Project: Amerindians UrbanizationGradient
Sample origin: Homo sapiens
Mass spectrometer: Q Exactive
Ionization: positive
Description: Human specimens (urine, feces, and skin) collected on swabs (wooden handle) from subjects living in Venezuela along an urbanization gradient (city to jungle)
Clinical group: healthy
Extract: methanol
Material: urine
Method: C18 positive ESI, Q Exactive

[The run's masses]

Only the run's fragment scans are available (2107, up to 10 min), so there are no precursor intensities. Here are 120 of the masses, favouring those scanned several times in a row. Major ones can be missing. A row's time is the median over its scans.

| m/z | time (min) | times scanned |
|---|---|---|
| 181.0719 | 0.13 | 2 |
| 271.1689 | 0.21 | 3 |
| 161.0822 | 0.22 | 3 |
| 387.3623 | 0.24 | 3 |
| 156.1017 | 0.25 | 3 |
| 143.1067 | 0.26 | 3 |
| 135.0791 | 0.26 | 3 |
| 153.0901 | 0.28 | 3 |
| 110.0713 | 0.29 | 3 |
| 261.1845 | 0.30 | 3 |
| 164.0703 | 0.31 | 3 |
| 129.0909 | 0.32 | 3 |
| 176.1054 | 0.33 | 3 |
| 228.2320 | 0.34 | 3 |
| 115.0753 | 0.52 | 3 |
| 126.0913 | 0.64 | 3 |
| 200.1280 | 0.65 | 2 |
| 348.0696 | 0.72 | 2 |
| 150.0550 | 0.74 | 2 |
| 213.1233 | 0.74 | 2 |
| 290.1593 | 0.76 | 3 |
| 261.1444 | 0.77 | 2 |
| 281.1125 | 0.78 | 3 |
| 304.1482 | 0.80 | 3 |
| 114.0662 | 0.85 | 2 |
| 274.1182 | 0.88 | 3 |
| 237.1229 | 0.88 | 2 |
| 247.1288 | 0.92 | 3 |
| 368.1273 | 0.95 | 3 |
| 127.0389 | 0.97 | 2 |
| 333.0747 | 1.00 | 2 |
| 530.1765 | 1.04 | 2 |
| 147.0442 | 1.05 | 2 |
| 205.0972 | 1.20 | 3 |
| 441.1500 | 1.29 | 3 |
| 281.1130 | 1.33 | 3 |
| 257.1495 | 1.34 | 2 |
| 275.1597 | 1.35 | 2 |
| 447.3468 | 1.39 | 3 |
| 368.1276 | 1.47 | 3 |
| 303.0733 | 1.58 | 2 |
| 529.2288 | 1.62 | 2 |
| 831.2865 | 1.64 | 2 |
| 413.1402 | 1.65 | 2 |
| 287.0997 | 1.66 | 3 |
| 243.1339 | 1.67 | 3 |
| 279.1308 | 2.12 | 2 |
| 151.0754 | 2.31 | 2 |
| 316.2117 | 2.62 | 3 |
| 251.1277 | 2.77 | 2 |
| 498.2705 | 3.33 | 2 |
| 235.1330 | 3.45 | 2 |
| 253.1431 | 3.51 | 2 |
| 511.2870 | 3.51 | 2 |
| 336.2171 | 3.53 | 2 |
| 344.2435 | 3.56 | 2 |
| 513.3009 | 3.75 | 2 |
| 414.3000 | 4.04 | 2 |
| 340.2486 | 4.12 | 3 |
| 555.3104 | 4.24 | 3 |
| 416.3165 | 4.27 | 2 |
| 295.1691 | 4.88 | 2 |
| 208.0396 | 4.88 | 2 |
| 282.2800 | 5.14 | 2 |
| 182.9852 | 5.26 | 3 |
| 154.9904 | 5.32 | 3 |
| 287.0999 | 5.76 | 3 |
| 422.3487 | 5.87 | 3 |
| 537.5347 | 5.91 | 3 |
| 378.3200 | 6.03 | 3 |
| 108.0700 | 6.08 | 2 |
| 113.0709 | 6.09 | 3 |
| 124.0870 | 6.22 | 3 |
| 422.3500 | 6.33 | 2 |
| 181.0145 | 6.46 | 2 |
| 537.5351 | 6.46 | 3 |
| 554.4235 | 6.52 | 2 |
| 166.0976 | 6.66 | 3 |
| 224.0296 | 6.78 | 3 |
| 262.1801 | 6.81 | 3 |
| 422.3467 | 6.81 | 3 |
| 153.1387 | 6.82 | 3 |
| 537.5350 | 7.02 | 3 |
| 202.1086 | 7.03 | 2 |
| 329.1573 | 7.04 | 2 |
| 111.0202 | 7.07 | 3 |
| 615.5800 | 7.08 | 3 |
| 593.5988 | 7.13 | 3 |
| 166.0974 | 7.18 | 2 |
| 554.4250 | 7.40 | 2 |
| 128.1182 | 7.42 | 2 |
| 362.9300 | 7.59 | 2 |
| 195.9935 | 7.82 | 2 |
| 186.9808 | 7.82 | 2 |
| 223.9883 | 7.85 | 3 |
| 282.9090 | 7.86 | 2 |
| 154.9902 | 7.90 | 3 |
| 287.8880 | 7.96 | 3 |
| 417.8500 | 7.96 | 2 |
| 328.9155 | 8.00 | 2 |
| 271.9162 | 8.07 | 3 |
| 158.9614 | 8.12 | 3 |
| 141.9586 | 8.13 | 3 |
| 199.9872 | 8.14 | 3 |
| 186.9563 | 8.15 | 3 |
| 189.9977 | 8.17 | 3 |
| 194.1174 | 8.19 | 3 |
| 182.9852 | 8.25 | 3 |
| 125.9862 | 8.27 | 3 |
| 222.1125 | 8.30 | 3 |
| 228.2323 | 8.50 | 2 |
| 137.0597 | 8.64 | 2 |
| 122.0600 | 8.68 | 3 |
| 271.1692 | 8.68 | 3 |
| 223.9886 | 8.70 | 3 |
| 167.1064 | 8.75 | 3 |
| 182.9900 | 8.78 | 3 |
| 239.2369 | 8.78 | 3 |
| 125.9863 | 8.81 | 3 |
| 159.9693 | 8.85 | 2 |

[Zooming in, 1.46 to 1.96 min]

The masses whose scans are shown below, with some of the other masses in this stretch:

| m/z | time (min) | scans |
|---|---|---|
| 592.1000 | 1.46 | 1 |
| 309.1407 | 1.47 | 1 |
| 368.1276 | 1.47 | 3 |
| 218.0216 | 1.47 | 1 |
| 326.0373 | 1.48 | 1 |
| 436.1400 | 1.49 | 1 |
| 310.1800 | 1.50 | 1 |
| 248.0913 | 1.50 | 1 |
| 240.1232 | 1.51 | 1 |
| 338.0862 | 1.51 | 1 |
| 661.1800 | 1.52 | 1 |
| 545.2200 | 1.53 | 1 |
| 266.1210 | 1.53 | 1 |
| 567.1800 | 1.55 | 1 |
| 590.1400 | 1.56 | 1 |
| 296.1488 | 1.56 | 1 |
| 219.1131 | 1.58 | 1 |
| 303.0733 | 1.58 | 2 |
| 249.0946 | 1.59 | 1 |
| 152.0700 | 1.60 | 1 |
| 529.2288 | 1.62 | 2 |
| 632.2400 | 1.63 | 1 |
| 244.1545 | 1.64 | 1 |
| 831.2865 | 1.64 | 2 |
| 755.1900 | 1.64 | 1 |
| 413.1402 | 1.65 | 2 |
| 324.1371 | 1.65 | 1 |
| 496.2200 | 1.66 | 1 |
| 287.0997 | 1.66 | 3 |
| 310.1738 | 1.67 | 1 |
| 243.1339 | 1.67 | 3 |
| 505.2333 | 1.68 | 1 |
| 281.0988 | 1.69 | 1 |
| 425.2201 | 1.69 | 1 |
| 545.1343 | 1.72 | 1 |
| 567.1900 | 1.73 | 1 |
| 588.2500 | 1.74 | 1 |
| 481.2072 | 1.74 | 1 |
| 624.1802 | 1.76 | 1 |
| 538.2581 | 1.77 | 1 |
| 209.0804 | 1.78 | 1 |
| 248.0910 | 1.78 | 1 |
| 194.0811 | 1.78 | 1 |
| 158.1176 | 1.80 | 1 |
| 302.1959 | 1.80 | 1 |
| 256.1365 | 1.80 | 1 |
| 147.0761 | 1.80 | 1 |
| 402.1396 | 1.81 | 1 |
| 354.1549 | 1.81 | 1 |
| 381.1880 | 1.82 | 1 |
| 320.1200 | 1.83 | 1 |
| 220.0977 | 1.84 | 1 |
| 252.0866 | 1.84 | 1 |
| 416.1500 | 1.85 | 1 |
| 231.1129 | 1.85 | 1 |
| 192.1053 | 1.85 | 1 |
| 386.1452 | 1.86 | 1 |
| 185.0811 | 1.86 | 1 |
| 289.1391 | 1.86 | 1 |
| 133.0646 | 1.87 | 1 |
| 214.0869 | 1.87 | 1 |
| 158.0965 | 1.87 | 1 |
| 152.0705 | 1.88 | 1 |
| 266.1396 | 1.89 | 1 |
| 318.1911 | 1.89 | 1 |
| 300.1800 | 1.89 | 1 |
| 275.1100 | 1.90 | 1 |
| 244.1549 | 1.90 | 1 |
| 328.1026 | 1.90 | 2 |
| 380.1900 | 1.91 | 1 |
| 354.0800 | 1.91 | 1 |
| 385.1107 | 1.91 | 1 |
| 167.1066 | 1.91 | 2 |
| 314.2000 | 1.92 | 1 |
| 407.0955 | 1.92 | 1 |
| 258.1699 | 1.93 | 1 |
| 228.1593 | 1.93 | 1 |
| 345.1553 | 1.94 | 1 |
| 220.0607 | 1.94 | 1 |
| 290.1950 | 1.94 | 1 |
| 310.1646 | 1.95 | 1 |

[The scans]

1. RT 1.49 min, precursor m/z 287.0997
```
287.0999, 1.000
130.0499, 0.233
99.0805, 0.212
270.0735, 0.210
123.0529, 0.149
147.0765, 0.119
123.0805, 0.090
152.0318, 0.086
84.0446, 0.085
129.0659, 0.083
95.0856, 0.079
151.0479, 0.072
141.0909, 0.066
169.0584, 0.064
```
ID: [M+Na]+ of C13H16N2O4; best candidate, uncertain: Phenylacetylglutamine, NC(=O)CCC(NC(=O)Cc1ccccc1)C(=O)O. Class: Carboxylic acids and derivatives.
Candidates for C13H16N2O4 [M+Na]+, with the chance of each:
65% Phenylacetylglutamine, NC(=O)CCC(NC(=O)Cc1ccccc1)C(=O)O
35% not listed
Peak assignments:
84.0446: C4H6NO+
95.0856: C7H11+
99.0805: C6H11O+
123.0529: C4H8N2NaO+
123.0805: C8H11O+
129.0659: C5H9N2O2+
130.0499: C5H8NO3+
141.0909: C8H13O2+
147.0765: C5H11N2O3+
151.0479: C5H8N2NaO2+
152.0318: C5H7NNaO3+
169.0584: C5H10N2NaO3+
270.0735: C13H13NNaO4+ (loss of NH3)
287.0999: C13H16N2NaO4+ (precursor)

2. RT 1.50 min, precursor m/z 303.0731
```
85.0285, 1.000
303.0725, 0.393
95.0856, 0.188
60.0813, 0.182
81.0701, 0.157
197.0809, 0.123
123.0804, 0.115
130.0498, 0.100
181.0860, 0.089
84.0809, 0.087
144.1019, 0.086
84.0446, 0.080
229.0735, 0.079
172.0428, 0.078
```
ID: Elutes with scan 1, and the two masses fit one molecule, C13H16N2O4, as [M+Na]+ there and [M+K]+ here. Without that clue: Low-mass fragments fit 130.0498 C5H8NO3+, 95.0856 C7H11+, 85.0285 C4H5O2+, 84.0809 C5H10N+, 84.0446 C4H6NO+, 81.0701 C6H9+, 60.0813 C3H10N+.

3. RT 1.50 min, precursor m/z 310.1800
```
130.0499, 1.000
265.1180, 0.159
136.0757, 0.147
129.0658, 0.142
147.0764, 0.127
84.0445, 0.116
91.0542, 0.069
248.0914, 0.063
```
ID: Low-mass fragments fit 147.0764 C5H11N2O3+, 91.0542 C7H7+, 84.0445 C4H6NO+. Formula candidates: C12H28N3O4S+, score 0.36.

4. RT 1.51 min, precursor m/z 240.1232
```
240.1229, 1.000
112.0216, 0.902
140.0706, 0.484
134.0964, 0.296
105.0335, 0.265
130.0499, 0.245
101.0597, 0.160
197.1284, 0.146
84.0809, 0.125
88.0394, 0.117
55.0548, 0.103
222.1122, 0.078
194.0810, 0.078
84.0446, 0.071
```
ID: Tentative composition C12H18NO4+.
Peak assignments:
55.0548: C4H7+
84.0446: C4H6NO+
84.0809: C5H10N+
88.0394: C3H6NO2+
101.0597: C5H9O2+
105.0335: C7H5O+
130.0499: C5H8NO3+
134.0964: C9H12N+
140.0706: C7H10NO2+
194.0810: C10H12NO3+ (loss of C2H6O)
222.1122: C12H16NO3+ (loss of H2O)
240.1229: C12H18NO4+ (precursor)

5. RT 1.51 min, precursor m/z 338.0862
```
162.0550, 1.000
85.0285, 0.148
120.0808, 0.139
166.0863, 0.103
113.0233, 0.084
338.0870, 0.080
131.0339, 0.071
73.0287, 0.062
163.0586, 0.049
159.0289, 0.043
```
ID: Ion C15H16NO8+, likely [M+H]+ of C15H15NO8; structure open. Class: Organooxygen compounds.
Peak assignments:
73.0287: C3H5O2+
85.0285: C4H5O2+
113.0233: C5H5O3+
120.0808: C8H10N+
131.0339: C5H7O4+
159.0289: C6H7O5+
162.0550: C9H8NO2+
166.0863: C9H12NO2+
338.0870: C15H16NO8+ (precursor)

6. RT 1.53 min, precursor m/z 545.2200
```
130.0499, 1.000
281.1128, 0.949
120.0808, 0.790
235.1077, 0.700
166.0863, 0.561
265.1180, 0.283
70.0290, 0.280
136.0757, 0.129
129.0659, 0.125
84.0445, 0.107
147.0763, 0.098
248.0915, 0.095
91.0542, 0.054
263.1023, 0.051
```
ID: Low-mass fragments fit 147.0763 C5H11N2O3+, 130.0499 C5H8NO3+, 129.0659 C5H9N2O2+, 120.0808 C8H10N+, 91.0542 C7H7+, 84.0445 C4H6NO+, 70.0290 C3H4NO+.

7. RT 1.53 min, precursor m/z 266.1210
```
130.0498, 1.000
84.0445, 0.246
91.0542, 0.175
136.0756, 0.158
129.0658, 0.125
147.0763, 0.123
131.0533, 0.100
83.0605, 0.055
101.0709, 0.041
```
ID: [M+H]+ of C13H16N2O4, probably Phenylacetylglutamine, NC(=O)CCC(NC(=O)Cc1ccccc1)C(=O)O. Class: Carboxylic acids and derivatives. What was isolated is the M+1 isotope of that ion.

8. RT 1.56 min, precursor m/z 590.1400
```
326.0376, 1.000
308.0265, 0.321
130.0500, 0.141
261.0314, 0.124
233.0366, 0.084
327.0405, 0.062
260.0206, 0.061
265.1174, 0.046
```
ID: Low-mass fragments fit 130.0500 C5H8NO3+. Formula candidates: C29H24N3O11+, score 0.09.

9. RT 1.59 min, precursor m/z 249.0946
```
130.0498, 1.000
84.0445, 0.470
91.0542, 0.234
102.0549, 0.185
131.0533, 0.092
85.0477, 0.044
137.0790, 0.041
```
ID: Low-mass fragments fit 130.0498 C5H8NO3+, 102.0549 C4H8NO2+, 91.0542 C7H7+, 84.0445 C4H6NO+.

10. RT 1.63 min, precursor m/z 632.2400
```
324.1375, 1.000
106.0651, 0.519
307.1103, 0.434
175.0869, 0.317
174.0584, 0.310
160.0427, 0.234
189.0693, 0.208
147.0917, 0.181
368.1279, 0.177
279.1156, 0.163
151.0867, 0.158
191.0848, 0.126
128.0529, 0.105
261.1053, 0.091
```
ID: Low-mass fragments fit 147.0917 C9H11N2+, 106.0651 C7H8N+.

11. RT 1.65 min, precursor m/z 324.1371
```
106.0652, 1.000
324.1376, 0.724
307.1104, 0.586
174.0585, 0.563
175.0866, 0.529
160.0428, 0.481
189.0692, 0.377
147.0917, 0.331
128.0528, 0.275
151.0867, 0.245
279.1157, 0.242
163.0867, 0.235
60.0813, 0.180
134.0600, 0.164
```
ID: Ion formula C15H22N3O3S+; adduct and structure open. Class: Carboxylic acids and derivatives.
Peak assignments:
60.0813: C3H10N+
106.0652: C7H8N+
128.0528: C6H10NS+
134.0600: C8H8NO+
147.0917: C9H11N2+
151.0867: C8H11N2O+
160.0428: C6H10NO2S+
163.0867: C9H11N2O+
174.0585: C7H12NO2S+
175.0866: C10H11N2O+
189.0692: C7H13N2O2S+
279.1157: C14H19N2O2S+ (loss of CH3NO)
307.1104: C15H19N2O3S+ (loss of NH3)
324.1376: C15H22N3O3S+ (precursor)

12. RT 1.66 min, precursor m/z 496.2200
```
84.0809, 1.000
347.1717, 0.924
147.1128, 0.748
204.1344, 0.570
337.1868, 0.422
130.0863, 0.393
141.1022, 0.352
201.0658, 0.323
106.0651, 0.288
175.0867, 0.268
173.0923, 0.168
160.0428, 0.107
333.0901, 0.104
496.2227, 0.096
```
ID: Ion C22H34N5O6S+, likely [M+H]+ of C22H33N5O6S; structure open.
Candidates for C22H33N5O6S [M+H]+, with the chance of each:
22% CC1(C)SC(C(NC(=O)C(N)c2ccccc2)C(=O)NCCCCC(N)C(=O)O)NC1C(=O)O (in silico)
78% not listed
Peak assignments:
84.0809: C5H10N+
106.0651: C7H8N+
130.0863: C6H12NO2+
141.1022: C7H13N2O+
147.1128: C6H15N2O2+
160.0428: C6H10NO2S+
173.0923: C7H13N2O3+
175.0867: C10H11N2O+
204.1344: C8H18N3O3+
333.0901: C16H17N2O4S+
337.1868: C16H25N4O4+
347.1717: C17H23N4O4+
496.2227: C22H34N5O6S+ (precursor)

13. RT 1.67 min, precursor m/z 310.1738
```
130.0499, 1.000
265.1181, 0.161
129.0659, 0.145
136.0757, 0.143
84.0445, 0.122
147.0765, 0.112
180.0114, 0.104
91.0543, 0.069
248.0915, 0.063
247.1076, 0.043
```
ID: Ion C15H24N3O4+, likely [M+NH4]+ of C15H20N2O4; structure open. Class: Carboxylic acids and derivatives.
Candidates for C15H20N2O4 [M+NH4]+, with the chance of each:
14% Phenyl-butyryl-glutamine, NC(=O)CCC(NC(=O)CCCc1ccccc1)C(=O)O
86% not listed
Peak assignments:
84.0445: C4H6NO+
91.0543: C7H7+
129.0659: C5H9N2O2+
130.0499: C5H8NO3+
136.0757: C8H10NO+
147.0765: C5H11N2O3+
247.1076: C13H15N2O3+
265.1181: C13H17N2O4+ (loss of C2H7N)

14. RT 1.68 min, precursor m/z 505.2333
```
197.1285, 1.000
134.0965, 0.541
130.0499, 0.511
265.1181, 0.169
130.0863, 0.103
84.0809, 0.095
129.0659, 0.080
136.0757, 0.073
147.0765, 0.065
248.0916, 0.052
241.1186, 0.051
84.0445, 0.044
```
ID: Low-mass fragments fit 147.0765 C5H11N2O3+, 134.0965 C9H12N+, 130.0499 C5H8NO3+, 129.0659 C5H9N2O2+, 84.0809 C5H10N+. Formula candidates: C29H33N2O6+, score 0.25.

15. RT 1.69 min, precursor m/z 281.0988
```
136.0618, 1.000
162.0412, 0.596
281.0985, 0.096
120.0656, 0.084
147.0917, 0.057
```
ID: [M+H]+ of C10H12N6O4; best candidate, uncertain: 3-hydroxy-2-(7H-purin-6-ylcarbamoylamino)butanoic acid, CC(O)C(NC(=O)Nc1ncnc2nc[nH]c12)C(=O)O.
Candidates for C10H12N6O4 [M+H]+, with the chance of each:
66% 3-hydroxy-2-(7H-purin-6-ylcarbamoylamino)butanoic acid, CC(O)C(NC(=O)Nc1ncnc2nc[nH]c12)C(=O)O
34% not listed
Peak assignments:
120.0656: C4H10NO3+
136.0618: C5H6N5+
162.0412: C6H4N5O+
281.0985: C10H13N6O4+ (precursor)

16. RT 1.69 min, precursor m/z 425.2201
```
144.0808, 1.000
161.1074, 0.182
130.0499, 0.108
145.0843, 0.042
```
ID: Low-mass fragments fit 161.1074 C10H13N2+, 144.0808 C10H10N+, 130.0499 C5H8NO3+.

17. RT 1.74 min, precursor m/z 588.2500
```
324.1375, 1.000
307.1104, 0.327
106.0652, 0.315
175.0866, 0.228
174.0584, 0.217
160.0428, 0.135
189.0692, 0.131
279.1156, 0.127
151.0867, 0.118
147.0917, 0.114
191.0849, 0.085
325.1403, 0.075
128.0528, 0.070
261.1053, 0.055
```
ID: Low-mass fragments fit 147.0917 C9H11N2+, 106.0652 C7H8N+.

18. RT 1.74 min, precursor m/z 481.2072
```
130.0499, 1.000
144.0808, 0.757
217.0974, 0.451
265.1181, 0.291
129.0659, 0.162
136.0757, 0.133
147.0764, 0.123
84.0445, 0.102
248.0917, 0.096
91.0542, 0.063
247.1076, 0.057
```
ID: Low-mass fragments fit 147.0764 C5H11N2O3+, 144.0808 C10H10N+, 130.0499 C5H8NO3+, 129.0659 C5H9N2O2+, 91.0542 C7H7+, 84.0445 C4H6NO+.

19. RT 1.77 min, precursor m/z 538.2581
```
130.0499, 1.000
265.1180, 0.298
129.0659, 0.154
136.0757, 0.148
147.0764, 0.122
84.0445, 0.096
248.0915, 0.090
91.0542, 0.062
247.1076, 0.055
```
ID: Low-mass fragments fit 147.0764 C5H11N2O3+, 130.0499 C5H8NO3+, 129.0659 C5H9N2O2+, 91.0542 C7H7+, 84.0445 C4H6NO+. Formula candidates: C26H40N3O7S+, score 0.14.

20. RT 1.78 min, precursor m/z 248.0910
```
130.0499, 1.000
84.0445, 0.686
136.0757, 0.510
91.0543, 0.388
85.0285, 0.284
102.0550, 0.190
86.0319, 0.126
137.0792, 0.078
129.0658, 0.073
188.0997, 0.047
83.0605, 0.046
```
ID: Tentatively N-Phenylacetylglutamic acid, O=C(O)CCC(NC(=O)Cc1ccccc1)C(=O)O or a related isomer (C13H15NO5, [M+H-H2O]+). Class: Carboxylic acids and derivatives.
Candidates for C13H15NO5 [M+H-H2O]+, with the chance of each:
44% N-Phenylacetylglutamic acid, O=C(O)CCC(NC(=O)Cc1ccccc1)C(=O)O
56% not listed
Peak assignments:
84.0445: C4H6NO+
85.0285: C4H5O2+
91.0543: C7H7+
102.0550: C4H8NO2+
130.0499: C5H8NO3+
136.0757: C8H10NO+

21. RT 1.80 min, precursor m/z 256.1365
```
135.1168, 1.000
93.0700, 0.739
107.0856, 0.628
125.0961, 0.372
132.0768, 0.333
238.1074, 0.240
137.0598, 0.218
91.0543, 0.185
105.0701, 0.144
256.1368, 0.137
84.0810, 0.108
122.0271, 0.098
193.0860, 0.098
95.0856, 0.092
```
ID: Tentative composition C13H22NO2S+.
Peak assignments:
84.0810: C5H10N+
91.0543: C7H7+
93.0700: C7H9+
95.0856: C7H11+
105.0701: C8H9+
107.0856: C8H11+
122.0271: C3H8NO2S+
125.0961: C8H13O+
135.1168: C10H15+
137.0598: C8H9O2+
256.1368: C13H22NO2S+ (precursor)

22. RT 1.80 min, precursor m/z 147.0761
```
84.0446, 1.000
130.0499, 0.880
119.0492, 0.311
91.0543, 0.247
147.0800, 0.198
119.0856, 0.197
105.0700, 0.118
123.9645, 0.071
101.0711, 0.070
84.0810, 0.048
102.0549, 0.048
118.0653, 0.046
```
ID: [M+H]+ of C5H10N2O3, probably Glutamine, NC(=O)CCC(N)C(=O)O.
Candidates for C5H10N2O3 [M+H]+, with the chance of each:
77% Glutamine, NC(=O)CCC(N)C(=O)O
23% not listed
Peak assignments:
84.0446: C4H6NO+ (loss of CH5NO2)
101.0711: C4H9N2O+ (loss of CH2O2)
102.0549: C4H8NO2+ (loss of CH3NO)
130.0499: C5H8NO3+ (loss of NH3)

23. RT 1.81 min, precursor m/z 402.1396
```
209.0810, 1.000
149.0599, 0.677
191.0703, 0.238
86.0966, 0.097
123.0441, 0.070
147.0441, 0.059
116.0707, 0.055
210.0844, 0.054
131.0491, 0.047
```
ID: Ion formula C17H24NO10+; adduct and structure open.
Peak assignments:
123.0441: C7H7O2+
131.0491: C9H7O+
147.0441: C9H7O2+
149.0599: C9H9O2+
191.0703: C11H11O3+
209.0810: C11H13O4+

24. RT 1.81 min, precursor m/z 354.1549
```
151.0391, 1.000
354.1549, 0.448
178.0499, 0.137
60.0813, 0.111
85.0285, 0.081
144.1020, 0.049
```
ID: Ion C17H24NO7+, likely [M+H]+ of C17H23NO7; structure open.
Candidates for C17H23NO7 [M+H]+, with the chance of each:
19% COc1cc(C(=O)CC(=O)OC(CC(=O)[O-])C[N+](C)(C)C)ccc1O (in silico)
81% not listed
Peak assignments:
60.0813: C3H10N+
85.0285: C4H5O2+
144.1020: C7H14NO2+
151.0391: C8H7O3+
178.0499: C9H8NO3+
354.1549: C17H24NO7+ (precursor)

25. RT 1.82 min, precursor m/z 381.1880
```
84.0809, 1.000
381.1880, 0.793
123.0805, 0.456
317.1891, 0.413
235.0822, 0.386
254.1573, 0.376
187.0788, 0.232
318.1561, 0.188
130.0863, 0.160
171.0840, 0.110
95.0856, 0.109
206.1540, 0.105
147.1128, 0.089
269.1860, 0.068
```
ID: Low-mass fragments fit 147.1128 C6H15N2O2+, 95.0856 C7H11+, 84.0809 C5H10N+. Formula candidates: C16H33N2O4S2+, score 0.35.

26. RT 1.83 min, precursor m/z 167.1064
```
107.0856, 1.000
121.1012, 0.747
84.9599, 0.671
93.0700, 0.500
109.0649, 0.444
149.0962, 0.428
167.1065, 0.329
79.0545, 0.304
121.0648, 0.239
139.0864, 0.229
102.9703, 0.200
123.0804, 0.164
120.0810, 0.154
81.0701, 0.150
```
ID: Neutral losses: H2O to 149.0962, CH2O2 to 121.1012, C2H6O to 121.0648, C2H4O2 to 107.0856. Low-mass fragments fit 121.1012 C9H13+, 120.0810 C8H10N+, 109.0649 C7H9O+, 107.0856 C8H11+, 93.0700 C7H9+, 81.0701 C6H9+, 79.0545 C6H7+.

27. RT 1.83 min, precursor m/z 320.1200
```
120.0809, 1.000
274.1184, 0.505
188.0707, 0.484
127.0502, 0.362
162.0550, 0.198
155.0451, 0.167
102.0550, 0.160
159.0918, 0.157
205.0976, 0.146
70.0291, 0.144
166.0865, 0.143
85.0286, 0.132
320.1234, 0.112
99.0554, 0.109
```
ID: Low-mass fragments fit 159.0918 C10H11N2+, 155.0451 C6H7N2O3+, 127.0502 C5H7N2O2+, 120.0809 C8H10N+, 102.0550 C4H8NO2+, 99.0554 C4H7N2O+, 85.0286 C4H5O2+, 70.0291 C3H4NO+.

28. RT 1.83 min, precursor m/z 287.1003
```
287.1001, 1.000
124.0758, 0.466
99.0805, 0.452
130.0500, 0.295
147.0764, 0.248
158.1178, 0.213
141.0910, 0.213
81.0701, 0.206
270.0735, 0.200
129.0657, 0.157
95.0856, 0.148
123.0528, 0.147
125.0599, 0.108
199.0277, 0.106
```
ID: Likely Phenylacetylglutamine, NC(=O)CCC(NC(=O)Cc1ccccc1)C(=O)O or a close isomer (C13H16N2O4, [M+Na]+).
Candidates for C13H16N2O4 [M+Na]+, with the chance of each:
46% Phenylacetylglutamine, NC(=O)CCC(NC(=O)Cc1ccccc1)C(=O)O
54% not listed
Peak assignments:
81.0701: C6H9+
95.0856: C7H11+
99.0805: C6H11O+
123.0528: C4H8N2NaO+
124.0758: C7H10NO+
125.0599: C7H9O2+
129.0657: C5H9N2O2+
130.0500: C5H8NO3+
141.0910: C8H13O2+
147.0764: C5H11N2O3+
270.0735: C13H13NNaO4+ (loss of NH3)
287.1001: C13H16N2NaO4+ (precursor)

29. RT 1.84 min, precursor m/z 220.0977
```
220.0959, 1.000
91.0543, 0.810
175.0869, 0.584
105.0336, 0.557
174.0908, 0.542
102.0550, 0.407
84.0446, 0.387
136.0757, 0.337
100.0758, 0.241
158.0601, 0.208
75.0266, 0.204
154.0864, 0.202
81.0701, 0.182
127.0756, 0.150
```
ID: Tentative composition C12H14NO3+. A better scan would help confirm this.
Peak assignments:
81.0701: C6H9+
84.0446: C4H6NO+
91.0543: C7H7+
100.0758: C5H10NO+
102.0550: C4H8NO2+
105.0336: C7H5O+
127.0756: C7H11O2+ (loss of C5H3NO)
136.0757: C8H10NO+ (loss of C4H4O2)
154.0864: C8H12NO2+ (loss of C4H2O)
158.0601: C10H8NO+ (loss of C2H6O2)
174.0908: C11H12NO+ (loss of CH2O2)
220.0959: C12H14NO3+ (precursor)

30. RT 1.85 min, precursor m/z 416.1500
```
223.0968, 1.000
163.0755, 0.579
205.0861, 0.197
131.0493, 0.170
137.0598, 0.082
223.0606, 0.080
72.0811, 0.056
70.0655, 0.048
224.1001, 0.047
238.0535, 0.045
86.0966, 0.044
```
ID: Low-mass fragments fit 72.0811 C4H10N+. Formula candidates: C17H26N3O7S+, score 0.12.

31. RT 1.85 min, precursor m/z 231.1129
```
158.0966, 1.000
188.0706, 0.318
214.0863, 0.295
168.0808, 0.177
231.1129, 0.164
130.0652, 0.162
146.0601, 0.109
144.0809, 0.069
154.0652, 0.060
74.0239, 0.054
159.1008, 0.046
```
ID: Tetrahydroharman-3-carboxylic acid, C13H14N2O2, [M+H]+, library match (level 2). SMILES CC1NC(C(=O)O)Cc2c1[nH]c1ccccc21.
Peak assignments:
74.0239: C2H4NO2+
130.0652: C9H8N+ indolylmethyl (quinolinium)
144.0809: C10H10N+ (loss of C3H5NO2)
146.0601: C9H8NO+ (loss of C4H7NO)
154.0652: C11H8N+ (loss of C2H7NO2)
158.0966: C11H12N+ (loss of C2H3NO2)
168.0808: C12H10N+ (loss of CH5NO2)
188.0706: C11H10NO2+ (loss of C2H5N)
214.0863: C13H12NO2+ (loss of NH3)
231.1129: C13H15N2O2+ (precursor)

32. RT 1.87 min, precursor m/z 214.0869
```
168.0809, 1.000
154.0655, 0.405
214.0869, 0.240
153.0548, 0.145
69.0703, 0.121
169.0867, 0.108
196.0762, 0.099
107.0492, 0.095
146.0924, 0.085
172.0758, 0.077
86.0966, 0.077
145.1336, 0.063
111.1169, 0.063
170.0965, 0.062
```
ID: Appears at about the same time as scan 31, and together they fit one molecule, C13H14N2O2, as [M+H]+ there and [M+H-NH3]+ here. That would make the ion C13H12NO2+.
Peak assignments:
107.0492: C7H7O+
154.0655: C11H8N+ (loss of C2H4O2)
168.0809: C12H10N+ (loss of CH2O2)
170.0965: C12H12N+ (loss of CO2)
172.0758: C11H10NO+ (loss of C2H2O)
196.0762: C13H10NO+ (loss of H2O)
214.0869: C13H12NO2+ (precursor)

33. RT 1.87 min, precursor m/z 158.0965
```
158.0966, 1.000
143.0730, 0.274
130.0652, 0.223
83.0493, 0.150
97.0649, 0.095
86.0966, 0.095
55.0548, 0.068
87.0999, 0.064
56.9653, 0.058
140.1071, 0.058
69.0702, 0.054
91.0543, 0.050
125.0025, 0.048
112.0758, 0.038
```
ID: Ion formula C11H12N+; adduct and structure open. May be an in-source fragment.
Peak assignments:
55.0548: C4H7+
69.0702: C5H9+ (loss of C6H3N)
91.0543: C7H7+ (loss of C4H5N)
130.0652: C9H8N+ (loss of C2H4)
143.0730: C10H9N+•
158.0966: C11H12N+ (precursor)

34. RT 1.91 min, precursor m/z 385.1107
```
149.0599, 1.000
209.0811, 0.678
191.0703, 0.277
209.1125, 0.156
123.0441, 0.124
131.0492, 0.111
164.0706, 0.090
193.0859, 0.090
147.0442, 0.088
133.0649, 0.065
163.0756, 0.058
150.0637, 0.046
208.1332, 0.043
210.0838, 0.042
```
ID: Tentative composition C15H22NaO10+. Another ion of the same compound would help confirm this.
Peak assignments:
123.0441: C7H7O2+
131.0492: C9H7O+
133.0649: C9H9O+
147.0442: C9H7O2+
149.0599: C9H9O2+
163.0756: C10H11O2+
191.0703: C11H11O3+
193.0859: C11H13O3+
209.0811: C11H13O4+

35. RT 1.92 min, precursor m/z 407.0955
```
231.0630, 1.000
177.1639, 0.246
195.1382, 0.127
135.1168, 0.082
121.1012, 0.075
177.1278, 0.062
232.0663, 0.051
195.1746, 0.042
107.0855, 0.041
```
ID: Ion C17H20NaO10+, likely [M+Na]+ of C17H20O10; structure open.
Peak assignments:
107.0855: C8H11+
121.1012: C9H13+
135.1168: C10H15+
177.1278: C12H17O+
231.0630: C11H12NaO4+

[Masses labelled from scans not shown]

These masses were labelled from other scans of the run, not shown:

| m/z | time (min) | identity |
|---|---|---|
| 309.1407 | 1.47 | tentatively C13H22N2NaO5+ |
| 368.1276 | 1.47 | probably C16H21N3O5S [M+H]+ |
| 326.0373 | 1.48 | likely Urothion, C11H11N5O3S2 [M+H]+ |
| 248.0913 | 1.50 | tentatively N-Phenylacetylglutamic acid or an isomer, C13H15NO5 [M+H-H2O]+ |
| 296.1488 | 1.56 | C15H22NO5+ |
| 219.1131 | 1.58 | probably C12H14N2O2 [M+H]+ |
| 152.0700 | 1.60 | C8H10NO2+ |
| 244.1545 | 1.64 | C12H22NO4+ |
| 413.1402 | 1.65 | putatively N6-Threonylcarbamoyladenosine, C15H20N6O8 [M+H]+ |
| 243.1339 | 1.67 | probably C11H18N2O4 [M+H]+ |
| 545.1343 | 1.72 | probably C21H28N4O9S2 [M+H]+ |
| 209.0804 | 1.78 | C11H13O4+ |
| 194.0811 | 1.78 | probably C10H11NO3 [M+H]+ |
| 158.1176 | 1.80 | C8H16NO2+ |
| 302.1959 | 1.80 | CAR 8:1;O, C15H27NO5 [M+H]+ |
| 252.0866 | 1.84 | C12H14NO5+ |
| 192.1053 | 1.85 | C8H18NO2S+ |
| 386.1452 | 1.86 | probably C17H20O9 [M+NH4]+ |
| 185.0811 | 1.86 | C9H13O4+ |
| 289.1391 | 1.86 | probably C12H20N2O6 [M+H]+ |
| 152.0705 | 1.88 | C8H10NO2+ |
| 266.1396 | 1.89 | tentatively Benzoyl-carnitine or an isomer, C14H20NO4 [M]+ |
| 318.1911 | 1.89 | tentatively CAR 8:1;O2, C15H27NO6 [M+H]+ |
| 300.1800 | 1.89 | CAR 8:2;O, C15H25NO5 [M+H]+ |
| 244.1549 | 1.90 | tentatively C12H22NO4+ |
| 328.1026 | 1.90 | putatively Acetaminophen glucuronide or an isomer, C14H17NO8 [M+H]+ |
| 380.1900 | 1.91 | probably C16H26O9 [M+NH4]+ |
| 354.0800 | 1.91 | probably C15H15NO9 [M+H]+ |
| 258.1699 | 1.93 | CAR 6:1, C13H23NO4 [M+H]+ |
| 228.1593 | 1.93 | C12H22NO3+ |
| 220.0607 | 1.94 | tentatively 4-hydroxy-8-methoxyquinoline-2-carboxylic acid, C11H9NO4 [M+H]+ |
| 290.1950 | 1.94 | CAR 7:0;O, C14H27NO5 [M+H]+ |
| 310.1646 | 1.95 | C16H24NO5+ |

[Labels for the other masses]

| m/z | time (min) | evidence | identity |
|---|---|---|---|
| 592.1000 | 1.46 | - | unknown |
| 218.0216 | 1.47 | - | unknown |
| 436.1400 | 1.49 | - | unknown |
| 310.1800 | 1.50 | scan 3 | unknown |
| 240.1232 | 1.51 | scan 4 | tentatively C12H18NO4+ |
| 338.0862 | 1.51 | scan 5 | probably C15H15NO8 [M+H]+ |
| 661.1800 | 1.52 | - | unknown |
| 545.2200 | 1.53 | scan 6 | unknown |
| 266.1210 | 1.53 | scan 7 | perhaps an isotope peak of C13H17N2O4+ |
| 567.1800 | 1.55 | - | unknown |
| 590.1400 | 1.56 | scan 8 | unknown |
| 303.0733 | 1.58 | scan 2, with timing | probably [M+K]+ of the molecule that gives 287.0997 (likely Phenylacetylglutamine or an isomer) |
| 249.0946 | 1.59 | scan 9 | unknown |
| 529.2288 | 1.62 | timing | probably [2M+H]+ of the molecule that gives 287.0997 (likely Phenylacetylglutamine or an isomer) |
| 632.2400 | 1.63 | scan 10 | unknown |
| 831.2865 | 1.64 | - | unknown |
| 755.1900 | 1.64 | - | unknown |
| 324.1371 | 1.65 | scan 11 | C15H22N3O3S+ |
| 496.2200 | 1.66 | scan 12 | probably C22H33N5O6S [M+H]+ |
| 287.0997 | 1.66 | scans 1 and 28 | likely Phenylacetylglutamine or an isomer, C13H16N2O4 [M+Na]+ |
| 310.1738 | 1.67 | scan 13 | probably C15H20N2O4 [M+NH4]+ |
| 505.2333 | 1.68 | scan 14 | unknown |
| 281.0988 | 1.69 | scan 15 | tentatively 3-hydroxy-2-(7H-purin-6-ylcarbamoylamino)butanoic acid, C10H12N6O4 [M+H]+ |
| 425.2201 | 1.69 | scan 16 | unknown |
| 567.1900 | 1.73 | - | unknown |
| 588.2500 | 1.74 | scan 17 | unknown |
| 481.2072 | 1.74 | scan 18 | unknown |
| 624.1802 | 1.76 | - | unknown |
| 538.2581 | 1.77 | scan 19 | unknown |
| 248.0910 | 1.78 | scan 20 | tentatively N-Phenylacetylglutamic acid or an isomer, C13H15NO5 [M+H-H2O]+ |
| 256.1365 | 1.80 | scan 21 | tentatively C13H22NO2S+ |
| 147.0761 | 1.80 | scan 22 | likely Glutamine, C5H10N2O3 [M+H]+ |
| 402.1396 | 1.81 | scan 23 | C17H24NO10+ |
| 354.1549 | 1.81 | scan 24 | probably C17H23NO7 [M+H]+ |
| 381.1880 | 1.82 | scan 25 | unknown |
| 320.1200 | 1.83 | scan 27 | unknown |
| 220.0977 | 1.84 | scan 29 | tentatively C12H14NO3+ |
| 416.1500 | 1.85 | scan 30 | unknown |
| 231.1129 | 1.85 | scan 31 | putatively Tetrahydroharman-3-carboxylic acid, C13H14N2O2 [M+H]+ |
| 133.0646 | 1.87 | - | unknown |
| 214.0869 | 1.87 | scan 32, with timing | probably [M+H-NH3]+ of the molecule that gives 231.1129 (putatively Tetrahydroharman-3-carboxylic acid) |
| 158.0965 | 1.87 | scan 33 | C11H12N+ |
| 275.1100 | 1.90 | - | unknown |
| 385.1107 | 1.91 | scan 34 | tentatively C15H22NaO10+ |
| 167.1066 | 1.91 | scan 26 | unknown |
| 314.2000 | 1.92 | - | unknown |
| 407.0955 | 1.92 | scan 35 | probably C17H20O10 [M+Na]+ |
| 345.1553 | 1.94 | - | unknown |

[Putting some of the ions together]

- At 1.66 min, 3 masses probably come from one molecule, likely Phenylacetylglutamine or an isomer (C13H16N2O4): 287.0997 [M+Na]+, 303.0733 [M+K]+ and 529.2288 [2M+H]+.
- At 1.85 min, 2 masses probably come from one molecule, putatively Tetrahydroharman-3-carboxylic acid (C13H14N2O2): 231.1129 [M+H]+ and 214.0869 [M+H-NH3]+.